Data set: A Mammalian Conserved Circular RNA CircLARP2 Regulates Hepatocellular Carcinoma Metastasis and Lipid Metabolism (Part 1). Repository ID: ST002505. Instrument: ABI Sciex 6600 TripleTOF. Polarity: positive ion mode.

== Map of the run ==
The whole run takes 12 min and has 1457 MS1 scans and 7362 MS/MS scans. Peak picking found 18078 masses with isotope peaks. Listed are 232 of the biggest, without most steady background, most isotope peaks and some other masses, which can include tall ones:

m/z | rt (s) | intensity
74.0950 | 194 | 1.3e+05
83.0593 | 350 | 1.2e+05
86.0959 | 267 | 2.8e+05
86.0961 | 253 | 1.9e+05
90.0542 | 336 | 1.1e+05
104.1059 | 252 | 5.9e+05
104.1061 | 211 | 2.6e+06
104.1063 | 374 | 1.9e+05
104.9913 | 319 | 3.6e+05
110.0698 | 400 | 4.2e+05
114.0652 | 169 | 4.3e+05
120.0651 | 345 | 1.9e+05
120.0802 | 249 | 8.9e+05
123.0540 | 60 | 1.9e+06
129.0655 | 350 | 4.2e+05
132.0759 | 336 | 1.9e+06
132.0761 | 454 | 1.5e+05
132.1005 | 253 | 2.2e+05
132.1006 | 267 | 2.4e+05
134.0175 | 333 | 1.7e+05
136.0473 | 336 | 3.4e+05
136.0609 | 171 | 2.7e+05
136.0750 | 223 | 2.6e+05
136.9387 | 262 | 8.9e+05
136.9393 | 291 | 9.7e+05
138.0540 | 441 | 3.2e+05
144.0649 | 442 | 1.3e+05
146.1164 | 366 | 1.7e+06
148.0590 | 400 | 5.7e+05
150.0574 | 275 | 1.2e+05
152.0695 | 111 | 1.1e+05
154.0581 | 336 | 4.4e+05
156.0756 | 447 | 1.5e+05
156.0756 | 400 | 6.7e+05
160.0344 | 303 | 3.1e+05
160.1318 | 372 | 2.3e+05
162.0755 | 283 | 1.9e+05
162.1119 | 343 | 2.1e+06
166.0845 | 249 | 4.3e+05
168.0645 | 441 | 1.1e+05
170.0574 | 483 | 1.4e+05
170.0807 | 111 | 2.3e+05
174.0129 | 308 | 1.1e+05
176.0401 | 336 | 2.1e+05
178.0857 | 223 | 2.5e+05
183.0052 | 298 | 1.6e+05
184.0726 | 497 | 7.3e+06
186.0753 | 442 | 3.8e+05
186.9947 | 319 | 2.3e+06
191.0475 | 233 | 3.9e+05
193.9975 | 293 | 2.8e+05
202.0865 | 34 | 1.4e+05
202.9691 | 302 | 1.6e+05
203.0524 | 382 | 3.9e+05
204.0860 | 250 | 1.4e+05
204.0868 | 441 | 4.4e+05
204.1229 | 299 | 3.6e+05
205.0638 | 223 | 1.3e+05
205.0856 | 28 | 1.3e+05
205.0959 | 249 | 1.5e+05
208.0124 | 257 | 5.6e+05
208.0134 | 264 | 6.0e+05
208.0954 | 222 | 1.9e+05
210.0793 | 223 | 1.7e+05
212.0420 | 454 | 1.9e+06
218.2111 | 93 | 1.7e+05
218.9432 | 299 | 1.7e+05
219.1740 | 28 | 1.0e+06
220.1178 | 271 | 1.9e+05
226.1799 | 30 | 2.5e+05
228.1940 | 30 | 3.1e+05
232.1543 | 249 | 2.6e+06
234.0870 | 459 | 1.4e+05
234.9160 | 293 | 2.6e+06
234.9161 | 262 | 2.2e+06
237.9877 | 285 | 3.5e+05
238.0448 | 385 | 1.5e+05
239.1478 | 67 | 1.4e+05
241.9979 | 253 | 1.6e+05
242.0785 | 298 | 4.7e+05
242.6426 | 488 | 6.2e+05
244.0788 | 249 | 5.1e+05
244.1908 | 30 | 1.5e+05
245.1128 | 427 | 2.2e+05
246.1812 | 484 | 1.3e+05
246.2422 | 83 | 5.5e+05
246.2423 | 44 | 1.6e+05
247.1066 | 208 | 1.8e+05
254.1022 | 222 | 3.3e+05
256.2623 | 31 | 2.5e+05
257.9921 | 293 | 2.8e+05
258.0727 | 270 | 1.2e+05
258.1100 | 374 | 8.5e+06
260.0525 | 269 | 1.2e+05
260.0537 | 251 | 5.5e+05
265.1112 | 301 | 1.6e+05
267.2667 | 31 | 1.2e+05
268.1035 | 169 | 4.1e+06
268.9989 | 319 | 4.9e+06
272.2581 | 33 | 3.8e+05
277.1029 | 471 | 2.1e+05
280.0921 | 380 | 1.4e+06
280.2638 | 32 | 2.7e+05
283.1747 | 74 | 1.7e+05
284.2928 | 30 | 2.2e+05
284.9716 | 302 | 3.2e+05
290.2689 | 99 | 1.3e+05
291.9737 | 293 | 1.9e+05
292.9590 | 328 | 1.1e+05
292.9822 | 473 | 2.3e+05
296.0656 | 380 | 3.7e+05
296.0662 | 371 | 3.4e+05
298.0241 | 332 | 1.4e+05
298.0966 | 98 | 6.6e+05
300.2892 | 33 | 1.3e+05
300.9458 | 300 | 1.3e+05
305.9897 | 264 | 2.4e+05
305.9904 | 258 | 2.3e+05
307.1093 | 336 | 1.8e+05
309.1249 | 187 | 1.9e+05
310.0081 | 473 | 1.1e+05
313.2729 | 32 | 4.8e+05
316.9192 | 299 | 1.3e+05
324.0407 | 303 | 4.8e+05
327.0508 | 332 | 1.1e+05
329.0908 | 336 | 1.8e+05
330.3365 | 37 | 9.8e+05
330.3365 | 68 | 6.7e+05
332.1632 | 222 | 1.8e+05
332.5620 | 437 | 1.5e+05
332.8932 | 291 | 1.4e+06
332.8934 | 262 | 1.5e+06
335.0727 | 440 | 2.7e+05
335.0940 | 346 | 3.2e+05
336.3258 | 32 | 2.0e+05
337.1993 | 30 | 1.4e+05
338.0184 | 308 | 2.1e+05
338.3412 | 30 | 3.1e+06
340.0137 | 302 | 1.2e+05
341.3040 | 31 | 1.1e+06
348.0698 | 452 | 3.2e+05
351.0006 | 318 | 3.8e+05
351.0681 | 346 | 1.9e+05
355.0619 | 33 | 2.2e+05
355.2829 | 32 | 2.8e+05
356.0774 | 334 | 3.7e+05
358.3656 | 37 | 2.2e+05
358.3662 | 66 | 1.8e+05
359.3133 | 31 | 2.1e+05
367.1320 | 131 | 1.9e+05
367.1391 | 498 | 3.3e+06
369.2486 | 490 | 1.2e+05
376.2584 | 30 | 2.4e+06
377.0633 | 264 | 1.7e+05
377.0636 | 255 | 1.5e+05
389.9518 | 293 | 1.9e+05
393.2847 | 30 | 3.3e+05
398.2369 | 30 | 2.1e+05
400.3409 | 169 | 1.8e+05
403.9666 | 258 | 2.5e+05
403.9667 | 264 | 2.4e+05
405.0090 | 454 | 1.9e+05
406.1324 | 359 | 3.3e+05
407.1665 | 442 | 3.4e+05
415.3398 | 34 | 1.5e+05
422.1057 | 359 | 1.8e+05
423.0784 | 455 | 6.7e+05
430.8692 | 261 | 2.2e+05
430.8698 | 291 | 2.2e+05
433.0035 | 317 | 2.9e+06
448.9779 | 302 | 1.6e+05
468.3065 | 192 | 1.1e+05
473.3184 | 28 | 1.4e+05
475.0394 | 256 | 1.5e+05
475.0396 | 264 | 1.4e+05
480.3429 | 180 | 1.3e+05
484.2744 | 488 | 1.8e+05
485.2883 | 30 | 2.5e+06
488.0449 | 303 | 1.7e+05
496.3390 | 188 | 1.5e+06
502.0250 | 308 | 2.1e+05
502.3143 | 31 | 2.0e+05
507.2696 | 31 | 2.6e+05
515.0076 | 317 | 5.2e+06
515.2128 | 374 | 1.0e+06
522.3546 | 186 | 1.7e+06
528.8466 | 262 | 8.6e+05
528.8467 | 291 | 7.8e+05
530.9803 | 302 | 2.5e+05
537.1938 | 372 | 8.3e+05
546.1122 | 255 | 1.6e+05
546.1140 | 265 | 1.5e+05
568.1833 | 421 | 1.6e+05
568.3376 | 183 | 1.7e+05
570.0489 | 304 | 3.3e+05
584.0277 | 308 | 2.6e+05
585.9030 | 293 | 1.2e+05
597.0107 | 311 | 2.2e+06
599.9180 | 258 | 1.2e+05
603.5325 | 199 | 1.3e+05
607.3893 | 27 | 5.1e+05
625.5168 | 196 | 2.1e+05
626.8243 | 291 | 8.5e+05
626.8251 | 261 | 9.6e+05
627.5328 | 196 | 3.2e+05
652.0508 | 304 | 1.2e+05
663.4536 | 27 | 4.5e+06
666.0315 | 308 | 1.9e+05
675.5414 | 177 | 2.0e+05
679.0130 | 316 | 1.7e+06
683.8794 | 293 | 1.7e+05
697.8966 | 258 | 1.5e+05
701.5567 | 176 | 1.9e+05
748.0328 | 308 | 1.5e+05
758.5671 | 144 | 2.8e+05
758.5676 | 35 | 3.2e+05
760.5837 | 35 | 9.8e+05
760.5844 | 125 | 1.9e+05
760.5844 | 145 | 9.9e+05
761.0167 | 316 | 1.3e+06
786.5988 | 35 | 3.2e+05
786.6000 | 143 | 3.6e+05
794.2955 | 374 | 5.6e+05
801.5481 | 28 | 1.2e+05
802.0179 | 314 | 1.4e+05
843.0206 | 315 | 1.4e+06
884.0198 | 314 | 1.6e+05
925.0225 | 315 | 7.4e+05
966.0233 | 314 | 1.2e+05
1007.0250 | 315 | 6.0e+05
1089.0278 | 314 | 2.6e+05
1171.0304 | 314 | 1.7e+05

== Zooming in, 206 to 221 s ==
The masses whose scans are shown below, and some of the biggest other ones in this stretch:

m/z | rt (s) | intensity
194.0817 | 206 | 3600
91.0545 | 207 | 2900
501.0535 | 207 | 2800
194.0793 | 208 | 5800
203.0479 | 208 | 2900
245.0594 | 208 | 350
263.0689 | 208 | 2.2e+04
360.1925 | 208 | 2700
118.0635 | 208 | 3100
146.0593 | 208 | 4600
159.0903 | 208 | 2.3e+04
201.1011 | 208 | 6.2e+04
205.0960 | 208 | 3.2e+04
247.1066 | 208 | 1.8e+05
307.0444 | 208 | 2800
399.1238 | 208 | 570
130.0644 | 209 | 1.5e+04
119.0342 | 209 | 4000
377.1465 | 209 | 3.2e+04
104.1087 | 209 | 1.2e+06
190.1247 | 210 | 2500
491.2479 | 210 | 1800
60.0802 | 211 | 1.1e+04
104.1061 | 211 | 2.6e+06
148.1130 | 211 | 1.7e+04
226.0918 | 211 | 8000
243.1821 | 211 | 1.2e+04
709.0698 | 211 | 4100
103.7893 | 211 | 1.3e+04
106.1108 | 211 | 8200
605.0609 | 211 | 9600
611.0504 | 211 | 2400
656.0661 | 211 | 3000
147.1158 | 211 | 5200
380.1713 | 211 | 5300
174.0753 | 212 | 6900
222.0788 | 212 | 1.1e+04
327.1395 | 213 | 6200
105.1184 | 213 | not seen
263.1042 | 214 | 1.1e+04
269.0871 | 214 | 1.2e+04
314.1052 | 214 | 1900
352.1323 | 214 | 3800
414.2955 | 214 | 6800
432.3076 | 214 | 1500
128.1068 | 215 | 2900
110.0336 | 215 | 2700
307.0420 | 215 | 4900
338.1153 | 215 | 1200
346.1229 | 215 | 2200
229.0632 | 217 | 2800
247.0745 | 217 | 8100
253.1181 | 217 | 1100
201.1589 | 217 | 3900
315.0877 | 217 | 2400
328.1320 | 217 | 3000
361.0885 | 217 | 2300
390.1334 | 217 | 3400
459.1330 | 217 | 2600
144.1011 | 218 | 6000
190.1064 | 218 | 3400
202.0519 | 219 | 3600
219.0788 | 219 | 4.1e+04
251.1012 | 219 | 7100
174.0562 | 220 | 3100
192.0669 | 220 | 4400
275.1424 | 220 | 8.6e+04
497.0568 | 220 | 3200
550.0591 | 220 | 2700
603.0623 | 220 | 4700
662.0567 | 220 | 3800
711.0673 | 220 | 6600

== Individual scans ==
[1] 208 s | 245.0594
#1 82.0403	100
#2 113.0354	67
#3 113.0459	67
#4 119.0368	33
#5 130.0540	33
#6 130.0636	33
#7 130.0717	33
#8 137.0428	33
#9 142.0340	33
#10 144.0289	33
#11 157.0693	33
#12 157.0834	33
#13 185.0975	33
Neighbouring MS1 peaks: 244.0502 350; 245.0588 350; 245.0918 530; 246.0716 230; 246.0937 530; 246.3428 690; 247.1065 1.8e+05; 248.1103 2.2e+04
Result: Tentative composition C9H13N2O4S+. Another ion of the same compound would help confirm this. The spectrum may be mixed.
Annotated peaks: 113.0354 C4H5N2O2+; 130.0636 C9H8N+; 137.0428 C8H9S+; 144.0289 C5H6NO4+; 157.0693 C8H13OS+

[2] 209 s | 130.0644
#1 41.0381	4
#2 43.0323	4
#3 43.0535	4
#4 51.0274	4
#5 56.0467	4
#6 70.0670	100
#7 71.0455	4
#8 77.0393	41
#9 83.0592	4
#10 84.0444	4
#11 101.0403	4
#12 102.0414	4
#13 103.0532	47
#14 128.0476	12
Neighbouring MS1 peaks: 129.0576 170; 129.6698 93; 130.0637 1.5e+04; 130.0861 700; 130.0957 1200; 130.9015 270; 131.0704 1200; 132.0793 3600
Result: Ion formula C9H8N+; adduct and structure open. A better scan would help confirm this.

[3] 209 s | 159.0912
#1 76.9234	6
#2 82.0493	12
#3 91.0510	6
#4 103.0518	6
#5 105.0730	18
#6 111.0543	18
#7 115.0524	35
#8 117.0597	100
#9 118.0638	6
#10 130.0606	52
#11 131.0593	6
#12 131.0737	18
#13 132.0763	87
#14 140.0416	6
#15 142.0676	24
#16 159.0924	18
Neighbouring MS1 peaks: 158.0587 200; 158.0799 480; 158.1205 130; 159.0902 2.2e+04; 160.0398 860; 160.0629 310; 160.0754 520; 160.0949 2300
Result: Ion formula C10H11N2+; adduct and structure open. Possibly formed in the source. Much of the strong signal is not assigned to this ion.

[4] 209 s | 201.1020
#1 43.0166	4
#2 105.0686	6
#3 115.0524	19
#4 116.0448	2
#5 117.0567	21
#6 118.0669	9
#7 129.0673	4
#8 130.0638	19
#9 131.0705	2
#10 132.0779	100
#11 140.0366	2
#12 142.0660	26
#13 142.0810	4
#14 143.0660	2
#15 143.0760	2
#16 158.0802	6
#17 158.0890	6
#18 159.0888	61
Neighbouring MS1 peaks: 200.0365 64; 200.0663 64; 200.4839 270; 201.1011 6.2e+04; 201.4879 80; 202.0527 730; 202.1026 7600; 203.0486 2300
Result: Ion formula C12H13N2O+; adduct and structure open. A better scan would help confirm this. Much of the strong signal is not assigned to this ion.

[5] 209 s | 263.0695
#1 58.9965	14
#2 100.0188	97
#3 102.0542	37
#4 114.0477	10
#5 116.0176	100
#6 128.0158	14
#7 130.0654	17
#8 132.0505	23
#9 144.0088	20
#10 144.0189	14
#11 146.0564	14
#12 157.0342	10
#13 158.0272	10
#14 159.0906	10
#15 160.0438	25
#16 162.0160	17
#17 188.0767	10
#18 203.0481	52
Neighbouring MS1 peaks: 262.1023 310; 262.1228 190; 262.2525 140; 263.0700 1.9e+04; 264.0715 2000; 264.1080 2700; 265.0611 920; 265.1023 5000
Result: Ion C9H15N2O5S+, likely [M+H]+ of C9H14N2O5S; structure open. Likely class: Carboxylic acids and derivatives.
Annotated peaks: 58.9965 C2H3S+; 102.0542 C4H8NO2+; 116.0176 C4H6NOS+; 128.0158 C5H6NOS+; 130.0654 C9H8N+; 158.0272 C6H8NO2S+; 160.0438 C6H10NO2S+; 203.0481 C7H11N2O3S+

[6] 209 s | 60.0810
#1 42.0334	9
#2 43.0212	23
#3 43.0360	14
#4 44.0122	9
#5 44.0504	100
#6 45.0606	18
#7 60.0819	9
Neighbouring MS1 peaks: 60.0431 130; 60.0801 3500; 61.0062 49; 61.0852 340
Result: Ion formula C3H10N+; adduct and structure open. Possibly formed in the source.
Annotated peaks: 44.0504 C2H6N+; 60.0819 C3H10N+ (precursor)

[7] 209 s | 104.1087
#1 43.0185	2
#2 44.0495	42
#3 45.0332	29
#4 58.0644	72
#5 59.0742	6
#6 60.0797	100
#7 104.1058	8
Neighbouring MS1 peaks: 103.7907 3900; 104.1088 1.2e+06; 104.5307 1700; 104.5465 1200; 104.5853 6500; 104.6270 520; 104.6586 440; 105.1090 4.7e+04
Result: Ion formula C5H14NO+; adduct and structure open. Likely class: Organonitrogen compounds.
Annotated peaks: 44.0495 C2H6N+; 45.0332 C2H5O+; 58.0644 C3H8N+; 60.0797 C3H10N+; 104.1058 C5H14NO+ (precursor)

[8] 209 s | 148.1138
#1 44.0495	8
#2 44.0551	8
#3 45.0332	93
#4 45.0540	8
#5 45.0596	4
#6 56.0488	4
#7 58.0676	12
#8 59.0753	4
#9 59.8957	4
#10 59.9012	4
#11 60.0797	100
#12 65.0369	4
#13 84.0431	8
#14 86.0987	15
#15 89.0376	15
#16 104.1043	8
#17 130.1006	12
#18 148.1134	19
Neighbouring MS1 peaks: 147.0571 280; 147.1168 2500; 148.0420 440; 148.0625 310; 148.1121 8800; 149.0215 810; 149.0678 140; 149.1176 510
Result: By mass alone: 60.0797 C3H10N+, 44.0495 C2H6N+.

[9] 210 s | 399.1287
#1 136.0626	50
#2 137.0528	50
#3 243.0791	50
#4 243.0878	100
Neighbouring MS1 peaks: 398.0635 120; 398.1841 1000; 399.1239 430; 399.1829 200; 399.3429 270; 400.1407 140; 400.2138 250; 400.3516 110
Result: [M+Na]+ of C17H20N4O6; best candidate, uncertain: Riboflavin, Cc1cc2nc3c(=O)[nH]c(=O)nc-3n(CC(O)C(O)C(O)CO)c2cc1C. Likely class: Pteridines and derivatives. Another ion of the same compound would help confirm this.

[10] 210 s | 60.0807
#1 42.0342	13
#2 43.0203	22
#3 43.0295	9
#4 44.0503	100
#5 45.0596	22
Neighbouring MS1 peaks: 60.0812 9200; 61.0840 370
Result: Ion formula C3H10N+; adduct and structure open. Possibly formed in the source.
Annotated peaks: 44.0503 C2H6N+

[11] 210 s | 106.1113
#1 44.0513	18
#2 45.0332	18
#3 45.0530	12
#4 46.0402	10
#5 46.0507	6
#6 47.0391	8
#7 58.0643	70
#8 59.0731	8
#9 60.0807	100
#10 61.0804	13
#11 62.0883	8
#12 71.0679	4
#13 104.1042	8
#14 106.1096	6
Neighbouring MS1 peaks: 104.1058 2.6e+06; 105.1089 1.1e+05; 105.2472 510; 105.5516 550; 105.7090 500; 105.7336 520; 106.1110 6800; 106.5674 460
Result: By mass alone: 60.0807 C3H10N+. The spectrum may be mixed.

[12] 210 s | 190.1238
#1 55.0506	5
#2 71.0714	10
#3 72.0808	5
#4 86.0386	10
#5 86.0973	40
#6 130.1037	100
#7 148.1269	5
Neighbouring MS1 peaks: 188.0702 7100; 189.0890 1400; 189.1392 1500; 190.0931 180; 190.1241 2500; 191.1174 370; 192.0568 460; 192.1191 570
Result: Precursor loses C2H4O2 to 130.1037.

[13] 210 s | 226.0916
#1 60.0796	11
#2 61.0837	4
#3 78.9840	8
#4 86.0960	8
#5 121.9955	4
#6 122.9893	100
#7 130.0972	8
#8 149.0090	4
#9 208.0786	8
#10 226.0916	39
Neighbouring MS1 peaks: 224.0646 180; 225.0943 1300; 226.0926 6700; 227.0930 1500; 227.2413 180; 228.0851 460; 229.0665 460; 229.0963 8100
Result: Formula candidates: C8H20NO2S2+, score 0.61. If right, neutral C8H19NO2S2, [M+H]+. If C8H20NO2S2+: peaks explained: 86.0960 C5H12N+, 78.9840 CH3O2S+, 60.0796 C3H10N+.

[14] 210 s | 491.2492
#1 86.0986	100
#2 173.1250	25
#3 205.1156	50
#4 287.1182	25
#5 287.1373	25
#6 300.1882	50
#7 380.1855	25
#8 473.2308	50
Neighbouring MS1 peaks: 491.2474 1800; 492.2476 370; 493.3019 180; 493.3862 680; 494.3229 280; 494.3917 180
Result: Ion formula C21H39N4O7S+; adduct and structure open. A better scan would help confirm this.

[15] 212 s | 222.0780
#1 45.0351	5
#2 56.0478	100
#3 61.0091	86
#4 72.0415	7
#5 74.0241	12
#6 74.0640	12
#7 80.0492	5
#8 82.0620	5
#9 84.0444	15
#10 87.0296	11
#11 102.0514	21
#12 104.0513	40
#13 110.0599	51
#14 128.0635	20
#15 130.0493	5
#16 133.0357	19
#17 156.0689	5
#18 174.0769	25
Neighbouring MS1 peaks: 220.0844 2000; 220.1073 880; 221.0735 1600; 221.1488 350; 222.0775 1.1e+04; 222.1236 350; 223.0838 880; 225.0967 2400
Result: Ion C8H16NO4S+, likely [M+H]+ of C8H15NO4S; structure open. Likely class: Carboxylic acids and derivatives.
Annotated peaks: 61.0091 C2H5S+; 74.0241 C2H4NO2+; 80.0492 C5H6N+; 84.0444 C4H6NO+; 104.0513 C4H10NS+; 110.0599 C6H8NO+; 130.0493 C5H8NO3+; 174.0769 C7H12NO4+

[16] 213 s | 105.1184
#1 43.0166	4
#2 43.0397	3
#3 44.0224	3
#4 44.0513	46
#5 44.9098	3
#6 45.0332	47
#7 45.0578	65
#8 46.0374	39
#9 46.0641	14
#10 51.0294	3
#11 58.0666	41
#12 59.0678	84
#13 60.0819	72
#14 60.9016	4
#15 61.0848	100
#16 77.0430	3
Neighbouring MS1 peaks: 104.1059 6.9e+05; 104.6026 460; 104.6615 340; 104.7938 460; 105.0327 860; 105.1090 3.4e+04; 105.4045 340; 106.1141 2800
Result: Not annotated.

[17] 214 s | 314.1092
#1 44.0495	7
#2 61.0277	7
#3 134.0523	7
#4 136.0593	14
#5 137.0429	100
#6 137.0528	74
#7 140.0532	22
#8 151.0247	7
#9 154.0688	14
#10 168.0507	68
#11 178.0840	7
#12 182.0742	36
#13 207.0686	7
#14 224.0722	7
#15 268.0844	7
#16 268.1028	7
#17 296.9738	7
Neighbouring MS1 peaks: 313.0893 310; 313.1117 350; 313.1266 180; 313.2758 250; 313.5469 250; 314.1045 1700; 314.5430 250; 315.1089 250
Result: Tentative composition C11H16N5O6+.
Annotated peaks: 44.0495 C2H6N+; 61.0277 C2H5O2+; 136.0593 C4H10NO4+; 268.1028 C10H14N5O4+

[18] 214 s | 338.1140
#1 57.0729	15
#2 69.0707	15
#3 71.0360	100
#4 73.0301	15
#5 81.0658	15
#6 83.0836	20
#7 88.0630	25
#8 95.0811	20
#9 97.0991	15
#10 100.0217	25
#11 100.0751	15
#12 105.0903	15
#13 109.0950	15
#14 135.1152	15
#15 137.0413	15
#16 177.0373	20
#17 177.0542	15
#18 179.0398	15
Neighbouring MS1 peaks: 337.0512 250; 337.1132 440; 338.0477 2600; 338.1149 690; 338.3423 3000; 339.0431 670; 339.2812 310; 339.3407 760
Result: By mass alone: 105.0903 C5H13O2+, 69.0707 C5H9+. The spectrum may be mixed.

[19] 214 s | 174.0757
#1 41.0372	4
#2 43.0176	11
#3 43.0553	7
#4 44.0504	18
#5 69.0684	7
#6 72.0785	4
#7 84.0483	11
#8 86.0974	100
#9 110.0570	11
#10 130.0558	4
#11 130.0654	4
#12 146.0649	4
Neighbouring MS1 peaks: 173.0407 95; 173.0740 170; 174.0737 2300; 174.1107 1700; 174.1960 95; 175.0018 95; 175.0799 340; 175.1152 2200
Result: Tentative composition C7H12NO4+. The call may need more than this one scan.
Annotated peaks: 43.0176 C2H3O+; 43.0553 C3H7+; 44.0504 C2H6N+; 69.0684 C5H9+; 86.0974 C5H12N+

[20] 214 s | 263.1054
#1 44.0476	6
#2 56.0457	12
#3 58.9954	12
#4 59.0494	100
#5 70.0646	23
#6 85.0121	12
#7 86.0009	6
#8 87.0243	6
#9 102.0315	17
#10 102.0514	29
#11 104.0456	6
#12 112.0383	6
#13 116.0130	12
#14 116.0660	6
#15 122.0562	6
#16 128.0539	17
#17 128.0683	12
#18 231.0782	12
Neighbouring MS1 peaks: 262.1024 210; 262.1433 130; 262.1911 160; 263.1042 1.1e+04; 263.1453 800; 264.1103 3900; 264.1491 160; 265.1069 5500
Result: Precursor loses CH4O to 231.0782. By mass alone: 70.0646 C4H8N+, 59.0494 C3H7O+.

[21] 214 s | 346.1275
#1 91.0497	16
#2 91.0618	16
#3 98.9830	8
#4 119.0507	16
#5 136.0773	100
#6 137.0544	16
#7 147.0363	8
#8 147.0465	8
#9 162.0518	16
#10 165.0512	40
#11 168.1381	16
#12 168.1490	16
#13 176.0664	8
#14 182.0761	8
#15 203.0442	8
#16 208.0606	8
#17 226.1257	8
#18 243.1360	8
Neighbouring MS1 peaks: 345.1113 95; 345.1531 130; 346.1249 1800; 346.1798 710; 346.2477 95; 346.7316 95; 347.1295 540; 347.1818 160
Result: Ion formula C18H20NO6+; adduct and structure open. A better scan would help confirm this. Much of the strong signal is not assigned to this ion.

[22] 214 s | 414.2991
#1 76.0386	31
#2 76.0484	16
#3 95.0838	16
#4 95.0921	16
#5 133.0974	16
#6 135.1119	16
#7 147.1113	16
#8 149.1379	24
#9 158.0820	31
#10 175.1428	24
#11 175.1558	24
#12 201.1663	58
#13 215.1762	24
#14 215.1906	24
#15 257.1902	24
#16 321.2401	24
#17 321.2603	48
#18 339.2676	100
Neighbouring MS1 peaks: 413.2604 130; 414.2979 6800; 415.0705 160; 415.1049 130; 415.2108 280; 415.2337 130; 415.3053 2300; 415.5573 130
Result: Ion formula C26H40NO3+; adduct and structure open. Likely class: Steroids and steroid derivatives.
Candidates for C26H41NO4 [M+H-H2O]+, with the chance of each: CC(CCC(=O)NCC(=O)O)C1CCC2C3CC=C4CC(O)CCC4(C)C3CCC12C: 39%; something else: 61%
Annotated peaks: 76.0386 C2H6NO2+; 95.0838 C7H11+; 158.0820 C7H12NO3+; 257.1902 C18H25O+; 321.2401 C20H33O3+; 321.2603 C24H33+; 339.2676 C24H35O+

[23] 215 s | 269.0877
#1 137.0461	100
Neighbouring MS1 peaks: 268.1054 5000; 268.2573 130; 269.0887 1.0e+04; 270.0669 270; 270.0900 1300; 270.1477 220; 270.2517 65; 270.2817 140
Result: Ion formula C10H13N4O5+; adduct and structure open.
Candidates for C10H12N4O5 [M+H]+, with the chance of each: Inosine, O=c1nc[nH]c2c1ncn2C1OC(CO)C(O)C1O: 34%; Allopurinol riboside, OCC1OC(n2ncc3c(O)ncnc32)C(O)C1O: 6%; something else: 60%
Annotated peaks: 137.0461 C5H5N4O+

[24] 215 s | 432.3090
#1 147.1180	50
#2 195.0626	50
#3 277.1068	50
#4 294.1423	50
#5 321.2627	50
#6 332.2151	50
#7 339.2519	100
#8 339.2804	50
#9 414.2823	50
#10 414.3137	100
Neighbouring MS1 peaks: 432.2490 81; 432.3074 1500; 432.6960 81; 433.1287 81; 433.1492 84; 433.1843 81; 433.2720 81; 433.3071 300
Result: Tentative composition C26H42NO4+. Another ion of the same compound would help confirm this. Much of the strong signal is not assigned to this ion.

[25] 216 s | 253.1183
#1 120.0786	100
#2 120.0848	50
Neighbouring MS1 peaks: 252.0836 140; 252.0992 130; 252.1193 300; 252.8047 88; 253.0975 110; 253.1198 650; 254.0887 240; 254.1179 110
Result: [M+H]+ of C12H16N2O4; probably Ser-phe, NC(CO)C(=O)NC(Cc1ccccc1)C(=O)O or a near isomer. A better scan would help confirm this.
Candidates for C12H16N2O4 [M+H]+, with the chance of each: Ser-phe, NC(CO)C(=O)NC(Cc1ccccc1)C(=O)O: 28%; H-Phe-Ser-OH, NC(Cc1ccccc1)C(=O)NC(CO)C(=O)O: 9%; something else: 63%

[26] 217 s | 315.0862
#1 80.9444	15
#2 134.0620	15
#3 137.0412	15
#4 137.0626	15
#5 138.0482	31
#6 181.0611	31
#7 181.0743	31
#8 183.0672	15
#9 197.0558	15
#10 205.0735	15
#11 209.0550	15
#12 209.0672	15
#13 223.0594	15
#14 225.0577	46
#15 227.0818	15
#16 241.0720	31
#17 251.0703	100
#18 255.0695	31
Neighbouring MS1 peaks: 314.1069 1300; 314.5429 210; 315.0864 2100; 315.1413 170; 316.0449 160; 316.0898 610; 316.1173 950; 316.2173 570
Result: Tentative composition C17H15O6+. A better scan would help confirm this. Much of the strong signal is not assigned to this ion.

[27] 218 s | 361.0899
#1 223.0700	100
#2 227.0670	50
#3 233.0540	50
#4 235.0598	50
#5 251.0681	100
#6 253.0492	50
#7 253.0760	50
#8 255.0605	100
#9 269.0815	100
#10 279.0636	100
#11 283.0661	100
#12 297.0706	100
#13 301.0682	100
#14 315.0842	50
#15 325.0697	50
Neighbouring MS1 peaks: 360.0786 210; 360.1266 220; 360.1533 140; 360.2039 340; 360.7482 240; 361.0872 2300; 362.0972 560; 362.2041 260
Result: Tentative composition C18H17O8+. Another ion of the same compound would help confirm this.
Annotated peaks: 235.0598 C12H11O5+; 251.0681 C16H11O3+; 253.0492 C15H9O4+; 269.0815 C16H13O4+; 279.0636 C17H11O4+; 301.0682 C16H13O6+; 315.0842 C17H15O6+; 325.0697 C18H13O6+

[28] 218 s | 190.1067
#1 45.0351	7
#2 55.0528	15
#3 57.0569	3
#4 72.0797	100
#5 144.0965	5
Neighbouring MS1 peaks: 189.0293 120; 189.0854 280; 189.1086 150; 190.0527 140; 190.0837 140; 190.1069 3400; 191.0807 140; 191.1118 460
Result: Ion formula C8H16NO4+; adduct and structure open. Likely class: Carboxylic acids and derivatives.
Annotated peaks: 55.0528 C4H7+; 72.0797 C4H10N+

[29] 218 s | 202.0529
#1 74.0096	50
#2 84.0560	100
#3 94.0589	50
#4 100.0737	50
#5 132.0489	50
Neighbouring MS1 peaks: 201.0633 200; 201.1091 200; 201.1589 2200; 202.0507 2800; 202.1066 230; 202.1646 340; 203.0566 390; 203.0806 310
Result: Ion formula C8H12NO3S+; adduct and structure open. Another ion of the same compound would help confirm this.
Annotated peaks: 132.0489 C5H10NOS+

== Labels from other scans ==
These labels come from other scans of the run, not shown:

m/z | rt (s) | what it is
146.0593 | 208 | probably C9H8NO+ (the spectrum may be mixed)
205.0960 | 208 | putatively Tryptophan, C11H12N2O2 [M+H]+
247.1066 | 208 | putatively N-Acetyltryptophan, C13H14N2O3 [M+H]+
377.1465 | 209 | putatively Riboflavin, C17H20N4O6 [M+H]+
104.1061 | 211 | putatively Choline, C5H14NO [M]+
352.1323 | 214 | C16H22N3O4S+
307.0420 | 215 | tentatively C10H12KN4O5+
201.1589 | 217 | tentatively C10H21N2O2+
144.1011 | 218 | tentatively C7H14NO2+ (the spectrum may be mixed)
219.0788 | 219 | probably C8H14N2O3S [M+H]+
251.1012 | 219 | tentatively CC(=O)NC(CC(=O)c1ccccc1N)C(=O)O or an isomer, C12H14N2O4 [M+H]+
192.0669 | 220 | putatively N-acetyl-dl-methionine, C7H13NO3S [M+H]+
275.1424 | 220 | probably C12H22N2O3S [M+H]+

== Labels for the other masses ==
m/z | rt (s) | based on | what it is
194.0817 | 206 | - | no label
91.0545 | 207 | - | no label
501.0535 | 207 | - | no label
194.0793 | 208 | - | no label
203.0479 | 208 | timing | probably an in-source fragment of the molecule that gives 263.0689 (C9H14N2O5S)
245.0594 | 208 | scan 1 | tentatively C9H13N2O4S+ (the spectrum may be mixed)
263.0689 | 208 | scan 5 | probably C9H14N2O5S [M+H]+
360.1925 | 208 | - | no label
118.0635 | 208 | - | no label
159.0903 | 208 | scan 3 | probably C10H11N2+ (the spectrum may be mixed)
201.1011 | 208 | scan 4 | probably C12H13N2O+ (the spectrum may be mixed)
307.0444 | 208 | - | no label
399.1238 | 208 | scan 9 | tentatively Riboflavin, C17H20N4O6 [M+Na]+
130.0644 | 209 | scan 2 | probably C9H8N+
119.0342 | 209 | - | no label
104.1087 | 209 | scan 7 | C5H14NO+
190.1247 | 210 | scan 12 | no label
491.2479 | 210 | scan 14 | probably C21H39N4O7S+
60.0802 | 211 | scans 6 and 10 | probably C3H10N+
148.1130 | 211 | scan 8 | no label
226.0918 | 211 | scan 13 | no label
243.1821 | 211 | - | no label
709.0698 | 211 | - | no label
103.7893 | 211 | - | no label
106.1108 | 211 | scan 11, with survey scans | probably an isotope peak of 104.1061
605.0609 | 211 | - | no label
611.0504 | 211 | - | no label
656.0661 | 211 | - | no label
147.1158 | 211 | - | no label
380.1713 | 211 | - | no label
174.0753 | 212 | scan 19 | tentatively C7H12NO4+
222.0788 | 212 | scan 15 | probably C8H15NO4S [M+H]+
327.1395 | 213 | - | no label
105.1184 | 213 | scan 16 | no label
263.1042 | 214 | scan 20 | no label
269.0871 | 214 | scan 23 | C10H13N4O5+
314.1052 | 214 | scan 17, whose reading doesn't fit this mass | no label
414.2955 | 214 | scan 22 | C26H40NO3+
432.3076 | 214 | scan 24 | tentatively C26H42NO4+ (the spectrum may be mixed)
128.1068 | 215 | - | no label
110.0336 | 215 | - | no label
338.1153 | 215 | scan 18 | no label
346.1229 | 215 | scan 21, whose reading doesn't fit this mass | no label
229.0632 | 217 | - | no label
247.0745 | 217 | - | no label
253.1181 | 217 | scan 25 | likely Ser-phe or an isomer, C12H16N2O4 [M+H]+
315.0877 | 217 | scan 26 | tentatively C17H15O6+ (the spectrum may be mixed)
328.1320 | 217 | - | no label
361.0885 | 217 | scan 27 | tentatively C18H17O8+
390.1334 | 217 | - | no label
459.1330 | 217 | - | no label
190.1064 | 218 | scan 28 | C8H16NO4+
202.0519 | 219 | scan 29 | probably C8H12NO3S+
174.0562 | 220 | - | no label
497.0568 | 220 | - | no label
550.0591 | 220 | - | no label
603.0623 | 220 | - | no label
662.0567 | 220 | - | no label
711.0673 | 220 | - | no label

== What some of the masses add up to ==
- At 208 s, 2 masses probably come from one molecule, C9H14N2O5S: 263.0689 [M+H]+ and 203.0479 fragment.